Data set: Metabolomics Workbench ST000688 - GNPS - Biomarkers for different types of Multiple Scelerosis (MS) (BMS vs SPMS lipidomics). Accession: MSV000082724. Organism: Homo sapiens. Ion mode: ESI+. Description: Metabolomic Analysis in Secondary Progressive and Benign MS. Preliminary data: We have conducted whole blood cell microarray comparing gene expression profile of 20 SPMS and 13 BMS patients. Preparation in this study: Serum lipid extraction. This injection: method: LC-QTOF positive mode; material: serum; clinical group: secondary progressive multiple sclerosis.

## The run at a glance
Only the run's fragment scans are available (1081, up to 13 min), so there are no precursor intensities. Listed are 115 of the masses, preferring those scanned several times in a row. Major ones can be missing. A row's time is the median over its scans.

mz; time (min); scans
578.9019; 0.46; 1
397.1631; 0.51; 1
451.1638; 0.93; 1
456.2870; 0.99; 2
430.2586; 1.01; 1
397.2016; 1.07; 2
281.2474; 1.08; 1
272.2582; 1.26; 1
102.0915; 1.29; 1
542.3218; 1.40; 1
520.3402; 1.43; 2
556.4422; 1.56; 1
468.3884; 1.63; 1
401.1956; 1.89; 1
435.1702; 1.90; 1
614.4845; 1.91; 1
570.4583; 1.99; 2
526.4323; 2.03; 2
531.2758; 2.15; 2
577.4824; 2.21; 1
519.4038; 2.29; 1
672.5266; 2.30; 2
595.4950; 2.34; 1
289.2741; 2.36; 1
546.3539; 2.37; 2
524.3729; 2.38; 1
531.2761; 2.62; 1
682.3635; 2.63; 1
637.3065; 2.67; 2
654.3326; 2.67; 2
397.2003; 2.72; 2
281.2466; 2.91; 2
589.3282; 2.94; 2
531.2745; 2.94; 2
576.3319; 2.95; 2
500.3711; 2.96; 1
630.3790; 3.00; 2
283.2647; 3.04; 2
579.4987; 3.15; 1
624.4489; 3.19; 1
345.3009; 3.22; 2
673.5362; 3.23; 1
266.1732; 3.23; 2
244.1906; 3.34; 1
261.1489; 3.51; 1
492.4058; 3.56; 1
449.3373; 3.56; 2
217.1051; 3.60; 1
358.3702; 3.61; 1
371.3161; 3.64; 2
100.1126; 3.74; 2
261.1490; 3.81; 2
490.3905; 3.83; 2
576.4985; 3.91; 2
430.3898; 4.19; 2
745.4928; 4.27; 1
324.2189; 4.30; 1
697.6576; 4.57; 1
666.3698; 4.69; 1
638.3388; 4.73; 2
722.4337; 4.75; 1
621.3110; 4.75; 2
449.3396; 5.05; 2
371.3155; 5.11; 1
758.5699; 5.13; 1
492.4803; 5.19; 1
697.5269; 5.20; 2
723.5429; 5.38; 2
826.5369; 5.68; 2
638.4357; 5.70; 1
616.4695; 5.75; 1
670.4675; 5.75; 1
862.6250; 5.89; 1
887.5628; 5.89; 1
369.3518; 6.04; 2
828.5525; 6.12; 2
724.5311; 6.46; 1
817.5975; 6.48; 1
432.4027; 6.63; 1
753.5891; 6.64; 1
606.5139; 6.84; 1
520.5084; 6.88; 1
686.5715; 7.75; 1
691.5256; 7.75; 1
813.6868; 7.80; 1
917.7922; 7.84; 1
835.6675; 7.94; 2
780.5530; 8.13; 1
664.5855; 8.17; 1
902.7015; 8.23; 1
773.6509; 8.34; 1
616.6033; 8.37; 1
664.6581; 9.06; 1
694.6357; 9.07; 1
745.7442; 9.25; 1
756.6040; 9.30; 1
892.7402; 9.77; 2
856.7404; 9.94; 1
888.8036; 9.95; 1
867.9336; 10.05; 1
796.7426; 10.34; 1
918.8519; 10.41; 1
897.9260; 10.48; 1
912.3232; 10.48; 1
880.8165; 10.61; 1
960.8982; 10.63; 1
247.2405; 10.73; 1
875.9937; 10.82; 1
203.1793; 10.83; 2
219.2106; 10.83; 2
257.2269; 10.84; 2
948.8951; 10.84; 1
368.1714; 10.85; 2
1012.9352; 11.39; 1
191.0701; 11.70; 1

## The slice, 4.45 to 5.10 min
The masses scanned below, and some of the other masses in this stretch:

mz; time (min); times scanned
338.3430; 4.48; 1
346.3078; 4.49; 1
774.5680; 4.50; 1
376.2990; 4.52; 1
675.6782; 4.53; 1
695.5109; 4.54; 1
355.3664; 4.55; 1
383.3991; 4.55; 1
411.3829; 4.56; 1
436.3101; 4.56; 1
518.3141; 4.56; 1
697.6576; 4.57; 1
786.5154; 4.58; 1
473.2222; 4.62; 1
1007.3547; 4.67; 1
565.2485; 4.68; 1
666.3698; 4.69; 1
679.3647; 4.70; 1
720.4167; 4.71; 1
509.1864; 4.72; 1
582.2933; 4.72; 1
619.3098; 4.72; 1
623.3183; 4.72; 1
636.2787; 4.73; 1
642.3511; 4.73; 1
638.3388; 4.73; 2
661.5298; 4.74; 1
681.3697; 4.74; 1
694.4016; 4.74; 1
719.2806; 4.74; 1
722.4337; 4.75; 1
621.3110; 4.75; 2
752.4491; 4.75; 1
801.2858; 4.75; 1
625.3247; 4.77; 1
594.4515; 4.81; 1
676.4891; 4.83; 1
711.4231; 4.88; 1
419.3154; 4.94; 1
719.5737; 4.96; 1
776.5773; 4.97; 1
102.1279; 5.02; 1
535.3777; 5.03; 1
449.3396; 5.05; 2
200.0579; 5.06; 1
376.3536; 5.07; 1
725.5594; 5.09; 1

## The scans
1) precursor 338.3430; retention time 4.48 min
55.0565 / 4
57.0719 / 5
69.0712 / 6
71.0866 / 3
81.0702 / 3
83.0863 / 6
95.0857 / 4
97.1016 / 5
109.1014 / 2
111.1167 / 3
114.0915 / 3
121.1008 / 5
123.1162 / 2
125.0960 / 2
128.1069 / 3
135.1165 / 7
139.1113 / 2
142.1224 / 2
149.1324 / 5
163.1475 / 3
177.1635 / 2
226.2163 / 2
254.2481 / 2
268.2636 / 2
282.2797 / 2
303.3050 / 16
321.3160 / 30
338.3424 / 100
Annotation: FA 22:1 amide, C22H43NO, [M+H]+ (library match). The chain is known only by its carbons and double bonds.
Peaks:
  69.0712 = C5H9+
  71.0866 = C5H11+
  81.0702 = C6H9+
  83.0863 = C6H11+
  95.0857 = C7H11+
  97.1016 = C7H13+
  109.1014 = C8H13+
  111.1167 = C8H15+
  114.0915 = C6H12NO+
  121.1008 = C9H13+
  123.1162 = C9H15+
  125.0960 = C8H13O+
  128.1069 = C7H14NO+
  135.1165 = C10H15+
  139.1113 = C9H15O+
  142.1224 = C8H16NO+
  149.1324 = C11H17+
  163.1475 = C12H19+
  177.1635 = C13H21+
  226.2163 = C14H28NO+
  254.2481 = C16H32NO+ (C6H12 lost)
  303.3050 = C22H39+ (H2O + NH3 lost)
  321.3160 = C22H41O+ (NH3 lost)
  338.3424 = precursor

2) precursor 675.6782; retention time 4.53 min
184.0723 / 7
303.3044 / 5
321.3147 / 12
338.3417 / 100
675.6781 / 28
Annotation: Comes out with scan 1, and the two masses fit one molecule, C22H43NO, as [M+H]+ there and [2M+H]+ here. The ion is then C44H87N2O2+.
Peaks:
  303.3044 = C22H39+
  321.3147 = C22H41O+
  338.3417 = C22H44NO+
  675.6781 = precursor

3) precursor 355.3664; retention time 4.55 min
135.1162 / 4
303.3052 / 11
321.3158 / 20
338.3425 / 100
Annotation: Best ion formula, uncertain: C22H47N2O+. (p = 0.81).
Peaks:
  135.1162 = C10H15+
  338.3425 = C22H44NO+ (NH3 lost)

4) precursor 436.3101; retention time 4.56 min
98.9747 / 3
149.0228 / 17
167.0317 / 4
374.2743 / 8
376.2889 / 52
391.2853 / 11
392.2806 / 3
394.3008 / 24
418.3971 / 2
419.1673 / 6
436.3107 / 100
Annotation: Precursor loses C2H2O to 394.3008, CH3NO to 391.2853, C2H4O2 to 376.2889.

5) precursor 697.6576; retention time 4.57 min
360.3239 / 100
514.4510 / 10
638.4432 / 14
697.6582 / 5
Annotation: Best ion formula, uncertain: C44H86N2NaO2+. (p = 0.89)

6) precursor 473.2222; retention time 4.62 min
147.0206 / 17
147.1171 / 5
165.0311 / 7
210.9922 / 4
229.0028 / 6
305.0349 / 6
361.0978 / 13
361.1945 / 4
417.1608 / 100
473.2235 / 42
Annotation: Precursor loses C4H8 to 417.1608. Low-mass fragments fit 147.1171 C11H15+. Tentative formulas, best first: C23H39O6P2+ 0.16.

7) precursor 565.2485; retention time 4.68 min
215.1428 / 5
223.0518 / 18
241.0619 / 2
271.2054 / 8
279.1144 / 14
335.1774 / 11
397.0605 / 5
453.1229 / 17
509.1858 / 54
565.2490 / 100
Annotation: Best ion formula, uncertain: C29H43O7P2+. (p = 0.58).
Peaks:
  215.1428 = C15H19O+
  223.0518 = C11H12O3P+
  241.0619 = C11H14O4P+
  271.2054 = C19H27O+
  397.0605 = C17H19O7P2+
  453.1229 = C21H27O7P2+
  509.1858 = C25H35O7P2+ (C4H8 lost)
  565.2490 = precursor

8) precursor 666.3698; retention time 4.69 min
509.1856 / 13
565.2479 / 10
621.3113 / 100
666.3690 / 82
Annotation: Precursor loses C2H7N to 621.3113. Tentative formulas, best first: C31H56NO14+ 0.29.

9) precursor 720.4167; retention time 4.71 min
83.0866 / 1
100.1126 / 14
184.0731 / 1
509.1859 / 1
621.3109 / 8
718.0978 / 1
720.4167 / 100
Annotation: Low-mass fragments fit 100.1126 C6H14N+, 83.0866 C6H11+. Tentative formulas, best first: C35H62NO14+ 0.14.

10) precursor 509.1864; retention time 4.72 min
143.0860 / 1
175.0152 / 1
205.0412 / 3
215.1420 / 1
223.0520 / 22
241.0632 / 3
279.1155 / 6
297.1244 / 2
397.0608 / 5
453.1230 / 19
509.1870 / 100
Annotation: Likely metal adduct ion. (p = 0.66)

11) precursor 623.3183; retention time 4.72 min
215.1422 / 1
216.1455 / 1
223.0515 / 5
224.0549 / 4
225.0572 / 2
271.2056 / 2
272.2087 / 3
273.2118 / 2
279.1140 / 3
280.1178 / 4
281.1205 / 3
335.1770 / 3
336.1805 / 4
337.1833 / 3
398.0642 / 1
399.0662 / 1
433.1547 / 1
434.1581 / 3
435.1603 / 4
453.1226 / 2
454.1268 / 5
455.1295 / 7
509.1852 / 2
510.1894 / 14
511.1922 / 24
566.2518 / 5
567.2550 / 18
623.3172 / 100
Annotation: Best ion formula, uncertain: C33H51O7P2+. The selected precursor is its M+2 isotope peak.

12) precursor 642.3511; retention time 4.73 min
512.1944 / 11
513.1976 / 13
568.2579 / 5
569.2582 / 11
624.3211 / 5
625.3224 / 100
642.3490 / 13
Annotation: Precursor loses NH3 to 625.3224. Tentative formulas, best first: C36H47F3N3O4+ 0.10; C39H46F2N3O3+ 0.09.

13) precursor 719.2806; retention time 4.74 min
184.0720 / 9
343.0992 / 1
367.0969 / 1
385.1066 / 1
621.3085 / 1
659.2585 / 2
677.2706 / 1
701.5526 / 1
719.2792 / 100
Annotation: Precursor loses C2H2O to 677.2706, C2H4O2 to 659.2585.

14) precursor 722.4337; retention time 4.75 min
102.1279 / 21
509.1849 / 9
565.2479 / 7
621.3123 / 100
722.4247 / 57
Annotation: Low-mass fragments fit 102.1279 C6H16N+. Tentative formulas, best first: C35H64NO14+ 0.17.

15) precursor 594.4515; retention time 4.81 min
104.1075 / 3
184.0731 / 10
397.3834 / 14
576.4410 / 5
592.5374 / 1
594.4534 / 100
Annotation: Lipid: LPC 23:0 (C31H64NO7P, [M+H]+).
Peaks:
  104.1075 = C5H14NO+
  184.0731 = C5H15NO4P+
  397.3834 = C29H49+
  576.4410 = C31H63NO6P+ (H2O lost)
  594.4534 = precursor

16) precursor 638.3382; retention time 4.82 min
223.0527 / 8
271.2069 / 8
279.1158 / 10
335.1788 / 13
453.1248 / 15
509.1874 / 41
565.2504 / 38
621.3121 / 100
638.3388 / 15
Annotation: Best ion formula, uncertain: C33H54NO7P2+. (p = 0.59).
Peaks:
  271.2069 = C19H27O+
  453.1248 = C21H27O7P2+
  509.1874 = C25H35O7P2+
  565.2504 = C29H43O7P2+ (C4H11N lost)
  621.3121 = C33H51O7P2+ (NH3 lost)
  638.3388 = precursor
Possible structures for C33H50O7P2 [M+NH4]+ (probability):
  CC(C)(C)c1ccc(OP2OCC3(CO2)COP(=O)(Oc2ccc(C(C)(C)C)cc2C(C)(C)C)OC3)c(C(C)(C)C)c1 0.39
  none of these 0.61

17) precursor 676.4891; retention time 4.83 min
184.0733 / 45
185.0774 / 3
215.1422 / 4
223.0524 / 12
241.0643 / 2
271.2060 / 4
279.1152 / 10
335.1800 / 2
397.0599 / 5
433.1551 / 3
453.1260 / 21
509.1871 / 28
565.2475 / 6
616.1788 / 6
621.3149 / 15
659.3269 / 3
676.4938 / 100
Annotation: Level 3: PC 28:1 | C36H70NO8P | [M+H]+.
Peaks:
  184.0733 = C5H15NO4P+
  215.1422 = C15H19O+
  271.2060 = C19H27O+
  676.4938 = precursor

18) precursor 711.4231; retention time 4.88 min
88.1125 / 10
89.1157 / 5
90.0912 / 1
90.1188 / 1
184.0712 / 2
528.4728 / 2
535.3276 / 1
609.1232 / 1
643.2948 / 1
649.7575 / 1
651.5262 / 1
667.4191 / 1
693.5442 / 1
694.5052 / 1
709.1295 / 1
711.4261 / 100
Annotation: Low-mass fragments fit 90.0912 C4H12NO+, 88.1125 C5H14N+.

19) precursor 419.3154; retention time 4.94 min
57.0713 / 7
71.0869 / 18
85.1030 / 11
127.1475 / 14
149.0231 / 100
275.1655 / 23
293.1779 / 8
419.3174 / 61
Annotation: [M+H]+ of C26H42O4; probably Diisononyl phthalate, CC(C)CCCCCCOC(=O)c1ccccc1C(=O)OCCCCCCC(C)C or a near isomer. (p = 0.76). Likely class: Benzene and substituted derivatives.
Peaks:
  57.0713 = C4H9+
  71.0869 = C5H11+
  127.1475 = C9H19+
  149.0231 = C8H5O3+
  275.1655 = C17H23O3+
  419.3174 = precursor

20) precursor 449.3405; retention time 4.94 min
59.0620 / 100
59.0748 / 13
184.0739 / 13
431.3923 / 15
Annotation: Best ion formula, uncertain: C29H46NaO2+. This ion alone may not settle the call.

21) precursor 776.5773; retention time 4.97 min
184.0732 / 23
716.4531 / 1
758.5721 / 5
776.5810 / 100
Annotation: A weak lead: PC 34:1;O, C42H82NO9P, [M+H]+. A better scan would help confirm this. (p = 0.61).
Peaks:
  184.0732 = C5H15NO4P+
  758.5721 = C42H81NO8P+ (H2O lost)
  776.5810 = precursor

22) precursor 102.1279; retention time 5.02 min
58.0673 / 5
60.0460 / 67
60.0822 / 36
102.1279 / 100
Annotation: Best ion formula, uncertain: C6H16N+.

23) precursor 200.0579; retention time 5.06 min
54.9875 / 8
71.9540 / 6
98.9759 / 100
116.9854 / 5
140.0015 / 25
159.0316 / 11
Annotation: Probably not a sample metabolite as such: calcium adduct ion, CaC7H14NO3+. (p = 0.58)

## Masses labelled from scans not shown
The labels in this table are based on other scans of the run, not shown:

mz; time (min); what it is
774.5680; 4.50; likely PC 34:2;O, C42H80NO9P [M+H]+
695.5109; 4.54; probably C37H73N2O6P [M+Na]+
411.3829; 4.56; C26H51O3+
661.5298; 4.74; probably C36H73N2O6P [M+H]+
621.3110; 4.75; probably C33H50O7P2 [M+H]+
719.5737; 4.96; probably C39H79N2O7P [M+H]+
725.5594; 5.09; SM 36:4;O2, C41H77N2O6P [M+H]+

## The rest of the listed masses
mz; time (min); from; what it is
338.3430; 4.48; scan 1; putatively FA 22:1 amide, C22H43NO [M+H]+, usually a lab contaminant
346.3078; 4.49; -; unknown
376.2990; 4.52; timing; probably [M+K]+ of the molecule that gives 338.3430 (putatively FA 22:1 amide), usually a lab contaminant
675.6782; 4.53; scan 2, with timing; probably [2M+H]+ of the molecule that gives 338.3430 (putatively FA 22:1 amide), usually a lab contaminant
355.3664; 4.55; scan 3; tentatively C22H47N2O+
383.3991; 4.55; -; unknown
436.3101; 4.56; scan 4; unknown
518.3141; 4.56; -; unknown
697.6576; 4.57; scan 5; tentatively C44H86N2NaO2+
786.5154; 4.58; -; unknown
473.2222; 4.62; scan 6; unknown
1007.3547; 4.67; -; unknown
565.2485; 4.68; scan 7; tentatively C29H43O7P2+
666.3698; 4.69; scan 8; unknown
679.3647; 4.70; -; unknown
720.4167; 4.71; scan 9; unknown
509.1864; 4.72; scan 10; probably a metal adduct ion
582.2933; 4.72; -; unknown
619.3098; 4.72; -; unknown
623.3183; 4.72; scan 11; perhaps an isotope peak of C33H51O7P2+
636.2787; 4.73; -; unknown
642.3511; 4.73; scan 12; unknown
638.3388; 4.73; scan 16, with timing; probably [M+NH4]+ of the molecule that gives 621.3110 (C33H50O7P2)
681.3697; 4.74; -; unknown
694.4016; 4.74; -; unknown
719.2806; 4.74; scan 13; unknown
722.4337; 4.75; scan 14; unknown
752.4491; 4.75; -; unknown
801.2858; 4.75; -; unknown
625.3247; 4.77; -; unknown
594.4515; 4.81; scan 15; LPC 23:0, C31H64NO7P [M+H]+
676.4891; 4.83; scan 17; PC 28:1, C36H70NO8P [M+H]+
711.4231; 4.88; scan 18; unknown
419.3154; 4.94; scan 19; likely Diisononyl phthalate or an isomer, C26H42O4 [M+H]+, usually a lab contaminant
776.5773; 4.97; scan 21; tentatively PC 34:1;O, C42H82NO9P [M+H]+
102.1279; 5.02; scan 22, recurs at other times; tentatively C6H16N+ (perhaps background, or a peak's tail)
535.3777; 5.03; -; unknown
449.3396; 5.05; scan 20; tentatively C29H46NaO2+
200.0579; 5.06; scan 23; probably a calcium adduct ion
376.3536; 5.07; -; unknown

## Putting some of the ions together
- At 4.48 min, 3 masses probably come from one molecule, putatively FA 22:1 amide (C22H43NO), usually a lab contaminant: 338.3430 [M+H]+, 376.2990 [M+K]+ and 675.6782 [2M+H]+.
- At 4.75 min, 2 masses probably come from one molecule, C33H50O7P2: 621.3110 [M+H]+ and 638.3388 [M+NH4]+.